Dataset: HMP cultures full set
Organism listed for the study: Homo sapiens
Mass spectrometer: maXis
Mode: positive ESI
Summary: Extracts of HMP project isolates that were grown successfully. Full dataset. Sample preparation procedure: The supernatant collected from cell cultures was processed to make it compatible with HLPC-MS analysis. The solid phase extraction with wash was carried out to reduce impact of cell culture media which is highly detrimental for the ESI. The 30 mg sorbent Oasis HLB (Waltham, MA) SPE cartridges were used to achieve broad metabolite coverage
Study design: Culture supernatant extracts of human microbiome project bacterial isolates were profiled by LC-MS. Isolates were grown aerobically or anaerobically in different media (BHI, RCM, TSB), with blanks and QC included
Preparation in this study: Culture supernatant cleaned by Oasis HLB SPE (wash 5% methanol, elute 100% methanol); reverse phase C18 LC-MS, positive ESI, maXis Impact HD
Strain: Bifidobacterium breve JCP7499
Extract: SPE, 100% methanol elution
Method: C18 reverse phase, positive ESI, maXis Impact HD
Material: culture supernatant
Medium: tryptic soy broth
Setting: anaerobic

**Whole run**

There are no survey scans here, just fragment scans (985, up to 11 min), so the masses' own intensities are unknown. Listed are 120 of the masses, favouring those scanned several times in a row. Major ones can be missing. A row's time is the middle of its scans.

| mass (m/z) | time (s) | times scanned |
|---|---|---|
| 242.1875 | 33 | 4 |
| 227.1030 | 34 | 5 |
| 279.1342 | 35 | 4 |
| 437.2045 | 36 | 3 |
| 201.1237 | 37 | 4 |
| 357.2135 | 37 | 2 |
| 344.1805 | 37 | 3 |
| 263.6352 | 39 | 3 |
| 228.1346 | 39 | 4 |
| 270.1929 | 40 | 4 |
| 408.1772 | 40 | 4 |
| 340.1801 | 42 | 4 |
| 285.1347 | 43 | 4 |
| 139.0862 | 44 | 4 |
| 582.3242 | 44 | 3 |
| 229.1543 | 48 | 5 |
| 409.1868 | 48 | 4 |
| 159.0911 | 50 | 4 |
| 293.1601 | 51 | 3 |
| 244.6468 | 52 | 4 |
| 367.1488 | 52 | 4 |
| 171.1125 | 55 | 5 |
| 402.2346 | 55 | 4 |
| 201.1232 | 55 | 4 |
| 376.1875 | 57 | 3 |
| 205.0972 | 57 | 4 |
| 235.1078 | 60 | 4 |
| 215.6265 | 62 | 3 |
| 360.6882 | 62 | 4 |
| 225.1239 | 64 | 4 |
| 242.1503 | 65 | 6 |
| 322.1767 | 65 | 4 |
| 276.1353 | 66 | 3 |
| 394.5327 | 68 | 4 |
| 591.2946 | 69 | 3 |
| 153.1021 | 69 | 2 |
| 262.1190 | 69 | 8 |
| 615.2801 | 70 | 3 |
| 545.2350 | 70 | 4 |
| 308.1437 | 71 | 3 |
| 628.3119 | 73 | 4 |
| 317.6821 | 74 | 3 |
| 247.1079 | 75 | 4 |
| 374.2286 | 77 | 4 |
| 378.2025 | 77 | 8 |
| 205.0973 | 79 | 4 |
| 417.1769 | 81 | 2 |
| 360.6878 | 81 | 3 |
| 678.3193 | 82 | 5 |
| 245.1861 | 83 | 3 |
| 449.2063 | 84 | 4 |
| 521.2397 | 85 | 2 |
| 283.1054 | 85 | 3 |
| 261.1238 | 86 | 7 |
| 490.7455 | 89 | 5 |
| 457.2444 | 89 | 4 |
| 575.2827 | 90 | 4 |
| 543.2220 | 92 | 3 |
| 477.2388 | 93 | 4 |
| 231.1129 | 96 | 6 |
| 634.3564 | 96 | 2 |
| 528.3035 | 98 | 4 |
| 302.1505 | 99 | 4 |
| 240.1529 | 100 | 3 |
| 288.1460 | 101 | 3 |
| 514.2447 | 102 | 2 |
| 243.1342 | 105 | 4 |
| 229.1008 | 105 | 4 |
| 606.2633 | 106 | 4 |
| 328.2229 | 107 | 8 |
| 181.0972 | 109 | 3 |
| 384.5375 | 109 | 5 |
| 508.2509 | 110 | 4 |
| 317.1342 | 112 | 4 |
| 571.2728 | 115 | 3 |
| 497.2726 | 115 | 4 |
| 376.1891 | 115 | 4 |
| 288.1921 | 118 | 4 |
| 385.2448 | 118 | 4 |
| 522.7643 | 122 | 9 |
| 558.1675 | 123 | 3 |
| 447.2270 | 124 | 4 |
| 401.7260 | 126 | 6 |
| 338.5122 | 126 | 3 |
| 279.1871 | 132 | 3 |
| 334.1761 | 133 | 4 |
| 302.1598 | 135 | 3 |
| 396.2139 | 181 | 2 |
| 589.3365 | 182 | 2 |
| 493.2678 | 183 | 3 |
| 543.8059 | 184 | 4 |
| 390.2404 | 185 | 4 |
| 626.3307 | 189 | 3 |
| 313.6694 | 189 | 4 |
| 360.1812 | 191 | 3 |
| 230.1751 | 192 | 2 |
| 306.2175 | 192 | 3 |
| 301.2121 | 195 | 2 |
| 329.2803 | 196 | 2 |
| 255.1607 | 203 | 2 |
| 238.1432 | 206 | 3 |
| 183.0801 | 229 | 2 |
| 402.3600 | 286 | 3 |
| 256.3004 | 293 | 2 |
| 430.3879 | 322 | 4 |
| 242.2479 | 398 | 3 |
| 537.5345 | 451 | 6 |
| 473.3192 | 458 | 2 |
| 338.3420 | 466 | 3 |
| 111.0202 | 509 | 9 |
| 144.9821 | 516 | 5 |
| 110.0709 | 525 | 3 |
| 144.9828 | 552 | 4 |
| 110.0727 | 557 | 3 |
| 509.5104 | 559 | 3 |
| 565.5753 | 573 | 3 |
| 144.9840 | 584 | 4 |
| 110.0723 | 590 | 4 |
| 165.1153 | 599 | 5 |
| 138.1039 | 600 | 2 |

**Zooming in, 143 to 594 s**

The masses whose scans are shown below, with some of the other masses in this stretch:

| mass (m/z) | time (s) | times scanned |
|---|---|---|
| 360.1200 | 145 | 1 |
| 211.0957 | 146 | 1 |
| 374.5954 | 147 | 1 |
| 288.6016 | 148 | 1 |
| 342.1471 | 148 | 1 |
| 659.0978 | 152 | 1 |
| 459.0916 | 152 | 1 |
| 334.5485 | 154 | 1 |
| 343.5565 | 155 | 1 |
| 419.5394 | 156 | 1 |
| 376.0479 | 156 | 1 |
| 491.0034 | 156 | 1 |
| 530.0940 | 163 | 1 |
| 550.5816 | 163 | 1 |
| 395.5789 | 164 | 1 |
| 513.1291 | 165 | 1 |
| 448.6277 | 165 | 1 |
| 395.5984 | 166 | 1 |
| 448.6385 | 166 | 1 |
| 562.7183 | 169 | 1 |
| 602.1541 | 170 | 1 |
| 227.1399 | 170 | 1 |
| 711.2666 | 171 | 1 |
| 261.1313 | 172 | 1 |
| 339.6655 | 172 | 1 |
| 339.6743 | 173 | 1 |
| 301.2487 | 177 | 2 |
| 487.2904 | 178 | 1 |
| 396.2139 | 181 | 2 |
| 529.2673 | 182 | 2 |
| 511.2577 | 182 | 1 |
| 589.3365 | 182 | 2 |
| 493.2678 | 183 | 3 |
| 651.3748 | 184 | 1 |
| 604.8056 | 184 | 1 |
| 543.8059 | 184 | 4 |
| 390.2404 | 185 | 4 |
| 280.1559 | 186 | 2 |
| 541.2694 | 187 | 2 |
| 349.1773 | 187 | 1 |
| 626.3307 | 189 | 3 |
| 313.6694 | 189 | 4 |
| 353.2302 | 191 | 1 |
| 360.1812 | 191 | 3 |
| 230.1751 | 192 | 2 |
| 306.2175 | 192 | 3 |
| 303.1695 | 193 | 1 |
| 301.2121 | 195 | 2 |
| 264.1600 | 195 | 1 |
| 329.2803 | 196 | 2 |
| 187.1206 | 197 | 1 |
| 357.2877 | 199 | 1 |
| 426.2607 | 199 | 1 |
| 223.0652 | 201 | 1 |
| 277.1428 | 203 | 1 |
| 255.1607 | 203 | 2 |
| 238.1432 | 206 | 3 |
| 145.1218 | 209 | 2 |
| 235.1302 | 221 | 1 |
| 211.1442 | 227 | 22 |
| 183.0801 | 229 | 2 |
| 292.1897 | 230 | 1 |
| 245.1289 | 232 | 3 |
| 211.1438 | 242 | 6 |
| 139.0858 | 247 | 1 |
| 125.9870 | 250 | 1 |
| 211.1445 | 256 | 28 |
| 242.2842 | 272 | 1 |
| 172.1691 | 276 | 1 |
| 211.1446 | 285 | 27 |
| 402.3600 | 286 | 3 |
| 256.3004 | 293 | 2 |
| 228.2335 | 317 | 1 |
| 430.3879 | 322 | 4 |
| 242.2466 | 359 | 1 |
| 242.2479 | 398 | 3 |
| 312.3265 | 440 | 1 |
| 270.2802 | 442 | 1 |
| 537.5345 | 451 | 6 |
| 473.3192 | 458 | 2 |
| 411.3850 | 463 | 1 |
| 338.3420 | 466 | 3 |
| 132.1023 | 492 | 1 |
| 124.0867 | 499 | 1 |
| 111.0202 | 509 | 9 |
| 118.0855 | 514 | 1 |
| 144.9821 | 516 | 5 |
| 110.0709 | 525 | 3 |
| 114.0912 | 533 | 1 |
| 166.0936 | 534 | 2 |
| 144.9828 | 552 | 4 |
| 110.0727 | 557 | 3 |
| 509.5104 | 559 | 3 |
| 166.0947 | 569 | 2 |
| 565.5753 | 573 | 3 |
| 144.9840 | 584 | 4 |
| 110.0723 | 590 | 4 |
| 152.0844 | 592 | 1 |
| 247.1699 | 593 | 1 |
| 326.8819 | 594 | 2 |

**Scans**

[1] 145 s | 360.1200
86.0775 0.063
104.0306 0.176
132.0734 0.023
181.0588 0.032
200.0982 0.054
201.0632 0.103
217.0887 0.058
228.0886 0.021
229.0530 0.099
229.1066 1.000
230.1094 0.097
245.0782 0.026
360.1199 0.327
Formula candidates: C15H20F2N3O3S+, score 0.46.

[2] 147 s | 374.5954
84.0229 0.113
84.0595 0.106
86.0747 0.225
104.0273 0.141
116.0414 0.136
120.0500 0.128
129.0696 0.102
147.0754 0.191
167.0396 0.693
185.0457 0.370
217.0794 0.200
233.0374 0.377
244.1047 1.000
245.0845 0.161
Fragments with one fitting formula: 147.0754 C5H11N2O3+, 129.0696 C10H9+.

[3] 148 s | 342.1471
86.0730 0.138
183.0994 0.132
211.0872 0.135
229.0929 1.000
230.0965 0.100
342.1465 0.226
Formula candidates: C15H24N3O4S+, score 0.09.

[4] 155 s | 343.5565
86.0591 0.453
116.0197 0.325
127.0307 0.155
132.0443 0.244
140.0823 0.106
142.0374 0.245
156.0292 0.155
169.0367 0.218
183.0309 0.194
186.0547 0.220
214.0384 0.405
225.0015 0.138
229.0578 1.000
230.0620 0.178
Fragments with one fitting formula: 86.0591 C4H8NO+.

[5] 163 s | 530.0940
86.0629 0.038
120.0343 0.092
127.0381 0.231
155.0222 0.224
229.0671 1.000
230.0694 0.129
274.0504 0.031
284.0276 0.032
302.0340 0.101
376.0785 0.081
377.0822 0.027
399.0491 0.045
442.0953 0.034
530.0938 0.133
Formula candidates: C16H26N3O13P2+, score 0.28.

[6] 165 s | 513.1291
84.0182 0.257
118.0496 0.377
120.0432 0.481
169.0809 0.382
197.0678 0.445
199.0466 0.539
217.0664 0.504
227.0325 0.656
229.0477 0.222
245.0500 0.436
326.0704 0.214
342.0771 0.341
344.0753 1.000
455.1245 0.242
Fragments with one fitting formula: 118.0496 C4H8NO3+.

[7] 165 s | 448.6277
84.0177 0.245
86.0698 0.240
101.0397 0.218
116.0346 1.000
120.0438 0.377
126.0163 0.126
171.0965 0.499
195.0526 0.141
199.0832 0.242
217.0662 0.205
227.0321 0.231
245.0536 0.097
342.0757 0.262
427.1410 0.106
Fragments with one fitting formula: 116.0346 C4H6NO3+, 86.0698 C3H8N3+.

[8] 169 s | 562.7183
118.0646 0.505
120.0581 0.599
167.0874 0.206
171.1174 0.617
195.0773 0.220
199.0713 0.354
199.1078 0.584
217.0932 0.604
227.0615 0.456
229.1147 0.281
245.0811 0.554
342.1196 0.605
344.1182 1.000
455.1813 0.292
Fragments with one fitting formula: 171.1174 C13H15+, 118.0646 C8H8N+.

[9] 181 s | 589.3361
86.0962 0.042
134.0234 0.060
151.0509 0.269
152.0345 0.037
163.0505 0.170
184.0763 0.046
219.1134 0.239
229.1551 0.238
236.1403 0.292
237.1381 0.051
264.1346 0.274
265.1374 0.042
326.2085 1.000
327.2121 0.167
Ion C29H45N6O7+, likely [M+H]+ of C29H44N6O7; structure open. Confidence 0.94.
Annotated peaks: 86.0962: C5H12N+; 134.0234: C7H4NO2+; 151.0509: C7H7N2O2+; 163.0505: C8H7N2O2+; 184.0763: C12H10NO+; 219.1134: C12H15N2O2+; 229.1551: C11H21N2O3+; 237.1381: C16H17N2+; 264.1346: C13H18N3O3+

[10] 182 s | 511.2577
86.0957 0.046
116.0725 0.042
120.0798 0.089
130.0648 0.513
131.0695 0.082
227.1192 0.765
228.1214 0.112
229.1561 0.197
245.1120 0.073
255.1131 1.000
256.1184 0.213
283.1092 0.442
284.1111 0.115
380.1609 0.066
Ion C27H35N4O6+, likely [M+H]+ of C27H34N4O6; structure open. Confidence 0.94.
Annotated peaks: 86.0957: C5H12N+; 120.0798: C8H10N+; 130.0648: C9H8N+; 229.1561: C14H19N3+•; 245.1120: C10H17N2O5+; 255.1131: C15H15N2O2+

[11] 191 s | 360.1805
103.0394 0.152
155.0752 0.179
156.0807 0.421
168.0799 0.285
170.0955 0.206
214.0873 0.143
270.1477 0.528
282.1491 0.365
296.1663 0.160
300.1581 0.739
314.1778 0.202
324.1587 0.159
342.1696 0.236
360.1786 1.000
Ion C20H26NO5+, likely [M+H]+ of C20H25NO5; structure open. Confidence 0.93.
Annotated peaks: 103.0394: C4H7O3+; 156.0807: C11H10N+; 168.0799: C12H10N+; 170.0955: C12H12N+; 214.0873: C13H12NO2+; 270.1477: C17H20NO2+ (C3H6O3 lost); 282.1491: C18H20NO2+ (C2H6O3 lost); 300.1581: C18H22NO3+ (C2H4O2 lost); 324.1587: C20H22NO3+ (2 H2O lost); 342.1696: C20H24NO4+ (H2O lost); 360.1786: C20H26NO5+ (precursor)

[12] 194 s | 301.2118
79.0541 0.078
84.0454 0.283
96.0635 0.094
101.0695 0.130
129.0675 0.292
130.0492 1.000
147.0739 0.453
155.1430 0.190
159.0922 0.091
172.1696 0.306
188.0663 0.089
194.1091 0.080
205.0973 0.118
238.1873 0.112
Likely Gln-C10:0, CCCCCCCCCC(=O)NC(CCC(N)=O)C(=O)O or a close isomer (C15H28N2O4, [M+H]+). Confidence 0.75. Likely class: Carboxylic acids and derivatives.
Chance of each structure for C15H28N2O4 [M+H]+: Gln-C10:0, CCCCCCCCCC(=O)NC(CCC(N)=O)C(=O)O 0.21; none of these 0.79
Annotated peaks: 79.0541: C6H7+; 84.0454: C4H6NO+; 101.0695: C4H9N2O+; 130.0492: C5H8NO3+; 155.1430: C10H19O+; 159.0922: C10H11N2+; 172.1696: C10H22NO+

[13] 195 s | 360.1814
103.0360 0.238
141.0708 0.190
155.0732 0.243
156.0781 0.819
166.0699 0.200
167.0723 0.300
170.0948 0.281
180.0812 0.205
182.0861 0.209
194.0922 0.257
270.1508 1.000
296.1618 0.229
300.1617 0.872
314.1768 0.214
Neutral losses: CH2O2 to 314.1768.

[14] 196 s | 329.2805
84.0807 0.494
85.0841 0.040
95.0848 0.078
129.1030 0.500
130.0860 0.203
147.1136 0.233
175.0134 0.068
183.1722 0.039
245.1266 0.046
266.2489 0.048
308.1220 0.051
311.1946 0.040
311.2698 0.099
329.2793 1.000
[M+H]+ of C18H36N2O3; a weak lead is Lauroyl Lysine, CCCCCCCCCCCC(=O)NCCCCC(N)C(=O)O or something close to it. Confidence 0.54. Likely class: Carboxylic acids and derivatives.
Chance of each structure for C18H36N2O3 [M+H]+: Lauroyl Lysine, CCCCCCCCCCCC(=O)NCCCCC(N)C(=O)O 0.31; Lys-C12:0, CCCCCCCCCCCC(=O)NC(CCCCN)C(=O)O 0.07; 2,6-diamino-7-oxooctadecanoic acid, CCCCCCCCCCCC(=O)C(N)CCCC(N)C(=O)O 0.03; none of these 0.59
Annotated peaks: 84.0807: C5H10N+; 95.0848: C7H11+; 129.1030: C6H13N2O+; 130.0860: C6H12NO2+; 147.1136: C6H15N2O2+; 266.2489: C17H32NO+ (CH5NO2 lost); 311.2698: C18H35N2O2+ (H2O lost); 329.2793: C18H37N2O3+ (precursor)

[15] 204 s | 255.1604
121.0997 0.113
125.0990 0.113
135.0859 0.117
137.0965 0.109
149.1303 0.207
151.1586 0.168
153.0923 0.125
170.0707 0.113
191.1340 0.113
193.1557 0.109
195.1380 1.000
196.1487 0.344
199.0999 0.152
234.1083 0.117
Tentative composition C14H23O4+. A better scan would help confirm this. Much of the strong signal is not assigned to this ion.

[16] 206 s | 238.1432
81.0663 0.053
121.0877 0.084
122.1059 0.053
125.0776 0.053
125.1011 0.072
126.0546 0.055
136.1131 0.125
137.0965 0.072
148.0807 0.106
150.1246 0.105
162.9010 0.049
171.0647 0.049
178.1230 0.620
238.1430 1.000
Ion C13H20NO3+, likely [M+H]+ of C13H19NO3; structure open. Confidence 0.71.
Annotated peaks: 121.0877: C8H11N+•; 126.0546: C6H8NO2+; 137.0965: C9H13O+; 178.1230: C11H16NO+ (C2H4O2 lost); 238.1430: C13H20NO3+ (precursor)

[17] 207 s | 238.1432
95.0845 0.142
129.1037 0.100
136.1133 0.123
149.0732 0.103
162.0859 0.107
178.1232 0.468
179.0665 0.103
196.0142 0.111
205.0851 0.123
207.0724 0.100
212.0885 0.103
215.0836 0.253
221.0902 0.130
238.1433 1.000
Tentative composition C13H20NO3+.

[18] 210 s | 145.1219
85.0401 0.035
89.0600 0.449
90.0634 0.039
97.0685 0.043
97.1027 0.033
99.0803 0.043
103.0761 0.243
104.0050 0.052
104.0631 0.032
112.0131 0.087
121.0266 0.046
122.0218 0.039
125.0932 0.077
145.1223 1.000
Ion C8H17O2+, likely [M+H]+ of C8H16O2; structure open. A better scan would help confirm this. Confidence 0.91.
Chance of each structure for C8H16O2 [M+H]+: octanoate, CCCCCCCC(=O)O 0.21; 6-Methylheptanoic acid, CC(C)CCCCC(=O)O 0.05; Methyl heptanoate, CCCCCCC(=O)OC 0.04; none of these 0.70
Annotated peaks: 99.0803: C6H11O+ (C2H6O lost); 103.0761: C5H11O2+ (C3H6 lost); 145.1223: C8H17O2+ (precursor)

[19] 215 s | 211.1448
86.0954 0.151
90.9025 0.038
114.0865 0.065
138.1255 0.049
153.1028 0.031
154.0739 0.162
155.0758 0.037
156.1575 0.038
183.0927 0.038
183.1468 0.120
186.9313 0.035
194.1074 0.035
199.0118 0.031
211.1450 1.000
[M+H]+ of C11H18N2O2; a weak lead is Cyclo(proline-leucine), CC(C)CC1NC(=O)C2CCCN2C1=O or something close to it.

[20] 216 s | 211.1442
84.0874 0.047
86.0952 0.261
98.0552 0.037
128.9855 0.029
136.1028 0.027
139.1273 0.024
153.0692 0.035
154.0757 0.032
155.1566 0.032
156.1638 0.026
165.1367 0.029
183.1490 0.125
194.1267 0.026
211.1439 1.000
Ion C11H19N2O2+, likely [M+H]+ of C11H18N2O2; structure open. Confidence 0.87. Likely class: Carboxylic acids and derivatives.
Chance of each structure for C11H18N2O2 [M+H]+: Cyclo(proline-leucine), CC(C)CC1NC(=O)C2CCCN2C1=O 0.22; CCCCC1NC(=O)C2CCCN2C1=O 0.07; none of these 0.71
Annotated peaks: 86.0952: C5H12N+; 183.1490: C10H19N2O+ (CO lost); 211.1439: C11H19N2O2+ (precursor)

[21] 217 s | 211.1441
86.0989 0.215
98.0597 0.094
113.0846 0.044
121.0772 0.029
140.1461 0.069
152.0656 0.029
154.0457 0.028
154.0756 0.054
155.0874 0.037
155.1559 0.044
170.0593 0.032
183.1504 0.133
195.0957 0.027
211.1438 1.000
Tentative composition C11H19N2O2+.

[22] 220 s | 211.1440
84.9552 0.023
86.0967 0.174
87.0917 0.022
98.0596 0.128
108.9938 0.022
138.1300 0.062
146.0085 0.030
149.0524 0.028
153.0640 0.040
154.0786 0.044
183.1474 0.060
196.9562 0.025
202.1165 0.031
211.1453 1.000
[M+H]+ of C11H18N2O2; a weak lead is Cyclo(proline-leucine), CC(C)CC1NC(=O)C2CCCN2C1=O or something close to it.

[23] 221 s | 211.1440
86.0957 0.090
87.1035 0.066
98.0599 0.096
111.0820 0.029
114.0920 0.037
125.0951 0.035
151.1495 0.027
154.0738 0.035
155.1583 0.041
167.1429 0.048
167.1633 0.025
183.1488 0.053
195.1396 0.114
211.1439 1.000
Composition C11H19N2O2+; not identified further.

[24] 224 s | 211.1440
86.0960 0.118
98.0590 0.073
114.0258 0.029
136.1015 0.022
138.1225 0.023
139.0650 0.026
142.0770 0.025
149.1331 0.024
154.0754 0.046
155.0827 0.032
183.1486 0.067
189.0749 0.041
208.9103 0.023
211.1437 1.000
Composition C11H19N2O2+; not identified further.

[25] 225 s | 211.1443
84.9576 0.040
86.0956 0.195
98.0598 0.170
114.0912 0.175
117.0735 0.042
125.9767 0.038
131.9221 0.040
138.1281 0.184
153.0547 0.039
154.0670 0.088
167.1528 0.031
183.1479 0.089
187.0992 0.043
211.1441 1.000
[M+H]+ of C11H18N2O2; a weak lead is Cyclo(proline-leucine), CC(C)CC1NC(=O)C2CCCN2C1=O or something close to it. Confidence 0.57. Likely class: Carboxylic acids and derivatives.
Annotated peaks: 86.0956: C5H12N+; 98.0598: C5H8NO+; 114.0912: C6H12NO+ (C5H7NO lost); 138.1281: C9H16N+ (C2H3NO2 lost); 167.1528: C10H19N2+ (CO2 lost); 183.1479: C10H19N2O+ (CO lost); 211.1441: C11H19N2O2+ (precursor)

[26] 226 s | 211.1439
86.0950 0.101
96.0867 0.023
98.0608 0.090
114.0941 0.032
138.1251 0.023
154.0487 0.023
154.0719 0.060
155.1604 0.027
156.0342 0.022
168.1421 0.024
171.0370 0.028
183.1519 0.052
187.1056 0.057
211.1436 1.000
[M+H]+ of C11H18N2O2; a weak lead is Cyclo(proline-leucine), CC(C)CC1NC(=O)C2CCCN2C1=O or something close to it.

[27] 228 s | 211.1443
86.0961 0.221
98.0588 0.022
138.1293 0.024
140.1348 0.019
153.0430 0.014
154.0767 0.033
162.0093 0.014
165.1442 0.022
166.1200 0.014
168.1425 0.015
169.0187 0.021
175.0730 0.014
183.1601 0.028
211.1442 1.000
Ion C11H19N2O2+, likely [M+H]+ of C11H18N2O2; structure open. Confidence 0.81.
Annotated peaks: 86.0961: C5H12N+; 98.0588: C5H8NO+; 211.1442: C11H19N2O2+ (precursor)

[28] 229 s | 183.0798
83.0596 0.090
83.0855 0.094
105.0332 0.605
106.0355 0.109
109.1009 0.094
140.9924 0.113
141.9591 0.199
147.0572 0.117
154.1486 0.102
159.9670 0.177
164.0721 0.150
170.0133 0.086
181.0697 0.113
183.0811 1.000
[M+H]+ of C13H10O; a weak lead is Benzophenone, O=C(c1ccccc1)c1ccccc1 or something close to it.

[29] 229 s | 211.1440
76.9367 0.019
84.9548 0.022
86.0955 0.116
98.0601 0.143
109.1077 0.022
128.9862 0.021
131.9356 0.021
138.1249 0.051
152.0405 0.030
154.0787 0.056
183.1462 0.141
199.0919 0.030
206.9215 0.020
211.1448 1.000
[M+H]+ of C11H18N2O2; a weak lead is Cyclo(proline-leucine), CC(C)CC1NC(=O)C2CCCN2C1=O or something close to it.

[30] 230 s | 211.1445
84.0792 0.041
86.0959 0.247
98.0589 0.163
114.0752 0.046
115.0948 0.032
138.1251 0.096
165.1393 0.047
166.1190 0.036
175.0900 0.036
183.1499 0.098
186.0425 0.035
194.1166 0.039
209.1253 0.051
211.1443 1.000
Ion C11H19N2O2+, likely [M+H]+ of C11H18N2O2; structure open. Confidence 0.87. Likely class: Carboxylic acids and derivatives.
Chance of each structure for C11H18N2O2 [M+H]+: Cyclo(proline-leucine), CC(C)CC1NC(=O)C2CCCN2C1=O 0.16; CCCCC1NC(=O)C2CCCN2C1=O 0.06; none of these 0.78
Annotated peaks: 86.0959: C5H12N+; 98.0589: C5H8NO+; 165.1393: C10H17N2+ (CH2O2 lost); 183.1499: C10H19N2O+ (CO lost); 194.1166: C11H16NO2+ (NH3 lost); 211.1443: C11H19N2O2+ (precursor)

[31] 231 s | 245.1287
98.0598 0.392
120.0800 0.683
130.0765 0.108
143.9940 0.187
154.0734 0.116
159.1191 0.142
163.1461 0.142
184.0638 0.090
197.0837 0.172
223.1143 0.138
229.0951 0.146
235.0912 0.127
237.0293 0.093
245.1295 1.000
[M+H]+ of C14H16N2O2; a weak lead is cyclo(L-Phe-D-Pro), O=C1NC(Cc2ccccc2)C(=O)N2CCCC12 or something close to it. Confidence 0.63.
Chance of each structure for C14H16N2O2 [M+H]+: cyclo(L-Phe-D-Pro), O=C1NC(Cc2ccccc2)C(=O)N2CCCC12 0.43; none of these 0.57
Annotated peaks: 98.0598: C5H8NO+; 120.0800: C8H10N+; 130.0765: C10H10+•; 154.0734: C7H10N2O2+•; 184.0638: C11H8N2O+•; 197.0837: C13H11NO+•; 229.0951: C13H13N2O2+ (CH4 lost); 245.1295: C14H17N2O2+ (precursor)

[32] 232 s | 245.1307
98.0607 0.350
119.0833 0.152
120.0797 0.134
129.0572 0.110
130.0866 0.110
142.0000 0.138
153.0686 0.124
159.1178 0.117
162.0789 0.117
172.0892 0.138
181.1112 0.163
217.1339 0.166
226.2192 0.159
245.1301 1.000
Fragments with one fitting formula: 130.0866 C6H12NO2+, 98.0607 C5H8NO+.

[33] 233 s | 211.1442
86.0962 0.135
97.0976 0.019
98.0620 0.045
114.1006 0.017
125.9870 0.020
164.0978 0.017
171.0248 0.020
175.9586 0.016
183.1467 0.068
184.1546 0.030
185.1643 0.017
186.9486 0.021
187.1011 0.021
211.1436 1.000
Composition C11H19N2O2+; not identified further.

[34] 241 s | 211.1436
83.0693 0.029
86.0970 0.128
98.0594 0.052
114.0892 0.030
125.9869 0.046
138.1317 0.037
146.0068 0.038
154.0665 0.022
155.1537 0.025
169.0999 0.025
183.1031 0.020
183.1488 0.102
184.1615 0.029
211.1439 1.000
[M+H]+ of C11H18N2O2; a weak lead is Cyclo(proline-leucine), CC(C)CC1NC(=O)C2CCCN2C1=O or something close to it.

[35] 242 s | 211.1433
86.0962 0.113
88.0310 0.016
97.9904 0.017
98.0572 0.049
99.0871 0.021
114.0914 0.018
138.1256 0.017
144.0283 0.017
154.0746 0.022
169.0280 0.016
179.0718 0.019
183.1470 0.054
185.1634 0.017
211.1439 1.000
[M+H]+ of C11H18N2O2; a weak lead is Cyclo(proline-leucine), CC(C)CC1NC(=O)C2CCCN2C1=O or something close to it.

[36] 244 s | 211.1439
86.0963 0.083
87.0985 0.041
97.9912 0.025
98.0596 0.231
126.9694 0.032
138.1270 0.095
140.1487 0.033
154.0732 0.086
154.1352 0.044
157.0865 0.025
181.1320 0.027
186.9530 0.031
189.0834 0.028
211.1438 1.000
[M+H]+ of C11H18N2O2; a weak lead is Cyclo(proline-leucine), CC(C)CC1NC(=O)C2CCCN2C1=O or something close to it. Confidence 0.55. Likely class: Carboxylic acids and derivatives.
Chance of each structure for C11H18N2O2 [M+H]+: Cyclo(proline-leucine), CC(C)CC1NC(=O)C2CCCN2C1=O 0.34; CCCCC1NC(=O)C2CCCN2C1=O 0.06; none of these 0.60
Annotated peaks: 86.0963: C5H12N+; 98.0596: C5H8NO+; 138.1270: C9H16N+ (C2H3NO2 lost); 154.0732: C7H10N2O2+•; 181.1320: C10H17N2O+ (CH2O lost); 211.1438: C11H19N2O2+ (precursor)

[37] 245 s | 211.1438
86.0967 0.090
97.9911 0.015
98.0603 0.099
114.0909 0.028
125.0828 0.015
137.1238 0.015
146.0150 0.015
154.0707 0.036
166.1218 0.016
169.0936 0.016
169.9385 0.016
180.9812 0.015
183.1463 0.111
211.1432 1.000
Composition C11H19N2O2+; not identified further.

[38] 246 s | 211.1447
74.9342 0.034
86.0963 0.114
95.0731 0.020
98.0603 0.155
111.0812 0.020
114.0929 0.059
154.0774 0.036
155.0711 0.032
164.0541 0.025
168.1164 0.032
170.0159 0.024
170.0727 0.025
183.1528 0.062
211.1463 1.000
Fragments with one fitting formula: 111.0812 C7H11O+, 86.0963 C5H12N+. Commonly read as 86.0963 (leucine or isoleucine immonium), though other structures fit.

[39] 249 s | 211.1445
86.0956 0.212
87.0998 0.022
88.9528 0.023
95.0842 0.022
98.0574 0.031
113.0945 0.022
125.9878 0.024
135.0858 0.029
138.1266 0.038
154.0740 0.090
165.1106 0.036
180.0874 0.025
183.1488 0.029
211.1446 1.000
Ion C11H19N2O2+, likely [M+H]+ of C11H18N2O2; structure open. Confidence 0.72.
Chance of each structure for C11H18N2O2 [M+H]+: Cyclo(proline-leucine), CC(C)CC1NC(=O)C2CCCN2C1=O 0.13; CCCCC1NC(=O)C2CCCN2C1=O 0.08; none of these 0.79
Annotated peaks: 86.0956: C5H12N+; 95.0842: C7H11+; 113.0945: C7H13O+ (C4H6N2O lost); 138.1266: C9H16N+ (C2H3NO2 lost); 154.0740: C7H10N2O2+•; 183.1488: C10H19N2O+ (CO lost); 211.1446: C11H19N2O2+ (precursor)

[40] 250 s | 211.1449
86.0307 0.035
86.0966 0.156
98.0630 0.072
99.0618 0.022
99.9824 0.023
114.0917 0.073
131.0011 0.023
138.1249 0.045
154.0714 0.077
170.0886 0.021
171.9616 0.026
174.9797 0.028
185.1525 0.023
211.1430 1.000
[M+H]+ of C11H18N2O2; a weak lead is Cyclo(proline-leucine), CC(C)CC1NC(=O)C2CCCN2C1=O or something close to it.

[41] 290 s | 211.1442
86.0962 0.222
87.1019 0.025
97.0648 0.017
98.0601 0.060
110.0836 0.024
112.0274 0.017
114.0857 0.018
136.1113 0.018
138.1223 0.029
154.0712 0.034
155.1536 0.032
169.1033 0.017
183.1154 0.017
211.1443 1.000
Composition C11H19N2O2+; not identified further. Confidence 0.98. Likely class: Carboxylic acids and derivatives.
Annotated peaks: 86.0962: C5H12N+; 97.0648: C6H9O+; 98.0601: C5H8NO+; 136.1113: C9H14N+ (C2H5NO2 lost); 155.1536: C9H19N2+ (C2O2 lost); 211.1443: C11H19N2O2+ (precursor)

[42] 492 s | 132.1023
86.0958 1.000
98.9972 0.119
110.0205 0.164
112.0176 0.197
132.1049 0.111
Ion C6H14NO2+, likely [M+H]+ of C6H13NO2; structure open. Confidence 0.97. Likely class: Carboxylic acids and derivatives.
Annotated peaks: 86.0958: C5H12N+ (CH2O2 lost)

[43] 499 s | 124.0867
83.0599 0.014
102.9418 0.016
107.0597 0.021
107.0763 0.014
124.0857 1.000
Composition C6H10N3+; not identified further. Confidence 1.00.
Annotated peaks: 83.0599: C4H7N2+ (C2H3N lost); 107.0597: C6H7N2+ (NH3 lost); 124.0857: C6H10N3+ (precursor)

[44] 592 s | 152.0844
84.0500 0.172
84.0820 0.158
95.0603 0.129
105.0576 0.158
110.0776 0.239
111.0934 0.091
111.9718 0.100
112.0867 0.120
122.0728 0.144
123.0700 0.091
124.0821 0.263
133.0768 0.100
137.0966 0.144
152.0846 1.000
Neutral losses: CH2O to 122.0728.

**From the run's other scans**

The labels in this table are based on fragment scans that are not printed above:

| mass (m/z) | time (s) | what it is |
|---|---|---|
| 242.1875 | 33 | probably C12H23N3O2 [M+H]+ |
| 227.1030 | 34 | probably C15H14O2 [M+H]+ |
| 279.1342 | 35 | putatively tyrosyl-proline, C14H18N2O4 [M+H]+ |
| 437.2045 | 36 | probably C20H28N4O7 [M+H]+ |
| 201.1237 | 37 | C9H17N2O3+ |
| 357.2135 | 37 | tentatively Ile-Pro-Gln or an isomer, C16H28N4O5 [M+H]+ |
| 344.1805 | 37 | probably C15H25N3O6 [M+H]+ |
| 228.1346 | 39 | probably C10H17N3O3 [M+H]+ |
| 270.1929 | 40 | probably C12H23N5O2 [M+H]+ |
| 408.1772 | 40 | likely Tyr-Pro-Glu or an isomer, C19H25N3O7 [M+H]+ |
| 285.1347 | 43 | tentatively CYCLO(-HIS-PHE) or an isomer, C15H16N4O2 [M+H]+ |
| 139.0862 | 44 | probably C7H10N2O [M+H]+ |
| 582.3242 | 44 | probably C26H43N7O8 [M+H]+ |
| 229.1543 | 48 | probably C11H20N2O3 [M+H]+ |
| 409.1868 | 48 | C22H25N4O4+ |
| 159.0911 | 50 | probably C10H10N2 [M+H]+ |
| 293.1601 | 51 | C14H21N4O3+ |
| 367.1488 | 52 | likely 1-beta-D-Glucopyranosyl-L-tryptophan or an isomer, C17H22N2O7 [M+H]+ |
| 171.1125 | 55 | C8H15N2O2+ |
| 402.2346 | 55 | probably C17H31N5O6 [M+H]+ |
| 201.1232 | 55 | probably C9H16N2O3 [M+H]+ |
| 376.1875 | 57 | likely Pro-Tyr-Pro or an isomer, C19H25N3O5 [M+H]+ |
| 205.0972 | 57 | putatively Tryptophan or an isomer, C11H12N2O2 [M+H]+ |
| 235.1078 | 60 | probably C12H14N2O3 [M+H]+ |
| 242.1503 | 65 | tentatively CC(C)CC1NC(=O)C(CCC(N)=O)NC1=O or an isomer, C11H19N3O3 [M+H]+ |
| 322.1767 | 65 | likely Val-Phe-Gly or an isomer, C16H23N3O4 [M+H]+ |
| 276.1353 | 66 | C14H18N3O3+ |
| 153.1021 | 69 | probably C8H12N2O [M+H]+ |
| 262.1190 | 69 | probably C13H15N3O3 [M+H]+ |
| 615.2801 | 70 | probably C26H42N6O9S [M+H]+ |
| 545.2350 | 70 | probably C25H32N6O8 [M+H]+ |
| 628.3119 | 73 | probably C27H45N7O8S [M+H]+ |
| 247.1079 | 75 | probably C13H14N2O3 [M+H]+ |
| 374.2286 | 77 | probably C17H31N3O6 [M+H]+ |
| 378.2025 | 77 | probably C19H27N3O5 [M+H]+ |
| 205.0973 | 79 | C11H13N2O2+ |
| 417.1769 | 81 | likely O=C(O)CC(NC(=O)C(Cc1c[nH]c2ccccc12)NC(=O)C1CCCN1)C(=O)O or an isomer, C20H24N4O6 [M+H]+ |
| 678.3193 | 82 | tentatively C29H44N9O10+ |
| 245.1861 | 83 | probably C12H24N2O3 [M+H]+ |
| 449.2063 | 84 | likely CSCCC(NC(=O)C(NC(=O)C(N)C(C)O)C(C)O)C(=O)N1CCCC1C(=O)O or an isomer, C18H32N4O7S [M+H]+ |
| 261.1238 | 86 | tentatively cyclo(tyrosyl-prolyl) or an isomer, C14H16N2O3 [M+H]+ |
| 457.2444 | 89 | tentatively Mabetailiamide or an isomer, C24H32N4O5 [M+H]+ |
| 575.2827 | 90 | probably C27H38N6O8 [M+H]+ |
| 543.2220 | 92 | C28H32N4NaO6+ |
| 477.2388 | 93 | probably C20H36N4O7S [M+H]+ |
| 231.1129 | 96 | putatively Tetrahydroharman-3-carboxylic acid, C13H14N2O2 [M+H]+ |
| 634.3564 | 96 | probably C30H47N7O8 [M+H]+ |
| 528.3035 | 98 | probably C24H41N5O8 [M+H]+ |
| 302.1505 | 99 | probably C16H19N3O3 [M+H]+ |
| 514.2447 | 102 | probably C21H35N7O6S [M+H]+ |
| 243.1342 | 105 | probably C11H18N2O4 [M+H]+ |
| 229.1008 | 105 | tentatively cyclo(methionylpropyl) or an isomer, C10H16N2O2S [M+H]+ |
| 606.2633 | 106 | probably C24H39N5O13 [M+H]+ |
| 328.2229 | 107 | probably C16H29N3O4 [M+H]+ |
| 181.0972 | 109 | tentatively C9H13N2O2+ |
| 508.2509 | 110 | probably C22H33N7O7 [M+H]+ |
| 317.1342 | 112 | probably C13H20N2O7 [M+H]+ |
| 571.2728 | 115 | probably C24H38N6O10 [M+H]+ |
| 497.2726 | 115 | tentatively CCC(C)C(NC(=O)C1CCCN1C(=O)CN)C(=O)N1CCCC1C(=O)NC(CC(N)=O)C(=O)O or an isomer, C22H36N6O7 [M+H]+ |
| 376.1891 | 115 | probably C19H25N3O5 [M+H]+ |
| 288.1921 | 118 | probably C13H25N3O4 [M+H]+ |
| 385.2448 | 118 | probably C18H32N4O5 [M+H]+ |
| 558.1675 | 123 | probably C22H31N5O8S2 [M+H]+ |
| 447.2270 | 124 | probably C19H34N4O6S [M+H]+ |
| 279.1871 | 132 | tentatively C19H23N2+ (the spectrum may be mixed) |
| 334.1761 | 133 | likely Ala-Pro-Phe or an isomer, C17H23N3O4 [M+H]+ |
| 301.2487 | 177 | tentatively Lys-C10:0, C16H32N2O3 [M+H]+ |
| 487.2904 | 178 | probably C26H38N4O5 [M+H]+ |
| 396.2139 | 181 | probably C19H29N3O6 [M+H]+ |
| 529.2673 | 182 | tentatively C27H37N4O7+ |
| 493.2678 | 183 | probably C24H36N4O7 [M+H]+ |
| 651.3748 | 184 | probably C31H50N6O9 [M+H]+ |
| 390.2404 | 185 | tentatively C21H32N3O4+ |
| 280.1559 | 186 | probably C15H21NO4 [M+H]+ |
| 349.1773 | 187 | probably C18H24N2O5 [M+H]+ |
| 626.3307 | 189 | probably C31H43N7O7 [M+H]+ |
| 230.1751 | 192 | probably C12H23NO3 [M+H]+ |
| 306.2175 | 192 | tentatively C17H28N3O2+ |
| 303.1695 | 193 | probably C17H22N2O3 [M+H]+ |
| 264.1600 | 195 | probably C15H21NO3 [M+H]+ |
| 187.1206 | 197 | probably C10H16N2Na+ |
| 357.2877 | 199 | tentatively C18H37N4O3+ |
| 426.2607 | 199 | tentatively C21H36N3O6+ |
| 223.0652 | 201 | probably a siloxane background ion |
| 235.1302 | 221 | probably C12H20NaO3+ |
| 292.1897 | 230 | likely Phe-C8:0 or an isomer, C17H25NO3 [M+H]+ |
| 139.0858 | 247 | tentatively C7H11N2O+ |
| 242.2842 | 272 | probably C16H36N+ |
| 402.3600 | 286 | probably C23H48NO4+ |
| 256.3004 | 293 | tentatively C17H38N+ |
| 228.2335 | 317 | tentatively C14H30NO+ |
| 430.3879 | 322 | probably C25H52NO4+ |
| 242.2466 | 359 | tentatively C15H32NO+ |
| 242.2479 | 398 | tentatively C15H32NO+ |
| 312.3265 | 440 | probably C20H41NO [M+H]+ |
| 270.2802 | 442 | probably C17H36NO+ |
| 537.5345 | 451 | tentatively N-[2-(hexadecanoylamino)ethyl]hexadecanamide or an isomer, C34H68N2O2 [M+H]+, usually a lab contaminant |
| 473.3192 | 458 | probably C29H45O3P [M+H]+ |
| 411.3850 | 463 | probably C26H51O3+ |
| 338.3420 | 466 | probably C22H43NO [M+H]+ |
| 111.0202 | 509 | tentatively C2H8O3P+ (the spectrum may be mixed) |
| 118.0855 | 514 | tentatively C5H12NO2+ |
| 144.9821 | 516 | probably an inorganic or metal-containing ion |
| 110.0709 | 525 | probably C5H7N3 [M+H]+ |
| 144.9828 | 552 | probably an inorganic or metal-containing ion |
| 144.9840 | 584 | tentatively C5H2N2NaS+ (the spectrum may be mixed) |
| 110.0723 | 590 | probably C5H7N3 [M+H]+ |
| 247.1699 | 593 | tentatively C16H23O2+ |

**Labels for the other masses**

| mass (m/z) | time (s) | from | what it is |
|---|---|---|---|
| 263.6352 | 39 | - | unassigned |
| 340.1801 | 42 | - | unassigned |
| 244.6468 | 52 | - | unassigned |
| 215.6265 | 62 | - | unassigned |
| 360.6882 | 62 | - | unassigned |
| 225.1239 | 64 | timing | probably [M+H-NH3]+ of the molecule that gives 242.1503 (tentatively CC(C)CC1NC(=O)C(CCC(N)=O)NC1=O or an isomer) |
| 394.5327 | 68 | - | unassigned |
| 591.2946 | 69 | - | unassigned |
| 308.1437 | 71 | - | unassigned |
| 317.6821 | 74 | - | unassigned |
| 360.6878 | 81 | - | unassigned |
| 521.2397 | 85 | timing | probably [2M+H]+ of the molecule that gives 261.1238 (tentatively cyclo(tyrosyl-prolyl) or an isomer) |
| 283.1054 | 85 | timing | probably [M+Na]+ of the molecule that gives 261.1238 (tentatively cyclo(tyrosyl-prolyl) or an isomer) |
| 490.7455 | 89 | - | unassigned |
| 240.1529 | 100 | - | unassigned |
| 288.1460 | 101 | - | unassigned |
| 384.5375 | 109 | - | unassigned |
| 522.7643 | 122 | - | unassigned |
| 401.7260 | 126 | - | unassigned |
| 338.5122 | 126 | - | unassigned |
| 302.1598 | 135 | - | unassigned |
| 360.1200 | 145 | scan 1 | unassigned |
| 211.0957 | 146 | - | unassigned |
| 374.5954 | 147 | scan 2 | unassigned |
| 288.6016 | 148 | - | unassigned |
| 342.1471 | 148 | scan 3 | unassigned |
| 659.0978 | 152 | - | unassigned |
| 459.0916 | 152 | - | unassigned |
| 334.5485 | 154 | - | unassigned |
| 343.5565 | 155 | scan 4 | unassigned |
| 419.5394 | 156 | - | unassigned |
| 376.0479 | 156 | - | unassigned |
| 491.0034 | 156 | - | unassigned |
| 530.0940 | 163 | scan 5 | unassigned |
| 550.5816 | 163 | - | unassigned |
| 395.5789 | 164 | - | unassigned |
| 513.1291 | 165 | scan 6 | unassigned |
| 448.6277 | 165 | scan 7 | unassigned |
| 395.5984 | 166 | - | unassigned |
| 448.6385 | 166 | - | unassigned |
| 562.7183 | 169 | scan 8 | unassigned |
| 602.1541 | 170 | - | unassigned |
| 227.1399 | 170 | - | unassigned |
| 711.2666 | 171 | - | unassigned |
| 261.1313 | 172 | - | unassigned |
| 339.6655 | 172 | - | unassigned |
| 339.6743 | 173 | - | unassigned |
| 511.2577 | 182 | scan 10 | probably C27H34N4O6 [M+H]+ |
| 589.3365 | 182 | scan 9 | probably C29H44N6O7 [M+H]+ |
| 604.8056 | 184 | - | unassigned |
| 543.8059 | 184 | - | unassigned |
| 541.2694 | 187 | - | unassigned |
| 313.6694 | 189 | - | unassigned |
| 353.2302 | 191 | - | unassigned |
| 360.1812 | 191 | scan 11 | probably C20H25NO5 [M+H]+ |
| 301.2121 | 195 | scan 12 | likely Gln-C10:0 or an isomer, C15H28N2O4 [M+H]+ |
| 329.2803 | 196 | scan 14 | tentatively Lauroyl Lysine or an isomer, C18H36N2O3 [M+H]+ |
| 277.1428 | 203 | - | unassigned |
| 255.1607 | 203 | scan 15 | tentatively C14H23O4+ (the spectrum may be mixed) |
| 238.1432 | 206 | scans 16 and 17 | probably C13H19NO3 [M+H]+ |
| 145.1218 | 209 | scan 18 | probably C8H16O2 [M+H]+ |
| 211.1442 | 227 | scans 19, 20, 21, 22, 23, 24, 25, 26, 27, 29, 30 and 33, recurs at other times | tentatively Cyclo(proline-leucine) or an isomer, C11H18N2O2 [M+H]+ (perhaps background, or a peak's tail) |
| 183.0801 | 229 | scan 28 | tentatively Benzophenone or an isomer, C13H10O [M+H]+, usually a lab contaminant |
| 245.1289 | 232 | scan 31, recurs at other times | tentatively cyclo(L-Phe-D-Pro) or an isomer, C14H16N2O2 [M+H]+ (perhaps background, or a peak's tail) |
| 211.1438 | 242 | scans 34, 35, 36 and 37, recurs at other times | tentatively Cyclo(proline-leucine) or an isomer, C11H18N2O2 [M+H]+ (perhaps background, or a peak's tail) |
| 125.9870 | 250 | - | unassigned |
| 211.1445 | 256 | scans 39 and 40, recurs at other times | tentatively Cyclo(proline-leucine) or an isomer, C11H18N2O2 [M+H]+ (perhaps background, or a peak's tail) |
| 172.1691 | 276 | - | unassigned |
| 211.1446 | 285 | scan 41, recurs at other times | C11H19N2O2+ (perhaps background, or a peak's tail) |
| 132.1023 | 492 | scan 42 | probably C6H13NO2 [M+H]+ |
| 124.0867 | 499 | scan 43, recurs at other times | C6H10N3+ (perhaps background, or a peak's tail) |
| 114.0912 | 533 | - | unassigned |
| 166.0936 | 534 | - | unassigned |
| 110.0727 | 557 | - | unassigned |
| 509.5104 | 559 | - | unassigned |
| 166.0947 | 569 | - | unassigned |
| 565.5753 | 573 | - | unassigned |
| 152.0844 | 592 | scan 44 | unassigned |
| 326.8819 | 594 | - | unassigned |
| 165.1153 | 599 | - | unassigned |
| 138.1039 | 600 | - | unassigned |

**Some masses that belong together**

- At 65 s, 2 masses probably come from one molecule, tentatively CC(C)CC1NC(=O)C(CCC(N)=O)NC1=O or an isomer (C11H19N3O3): 242.1503 [M+H]+ and 225.1239 [M+H-NH3]+.
- At 86 s, 3 masses probably come from one molecule, tentatively cyclo(tyrosyl-prolyl) or an isomer (C14H16N2O3): 261.1238 [M+H]+, 283.1054 [M+Na]+ and 521.2397 [2M+H]+.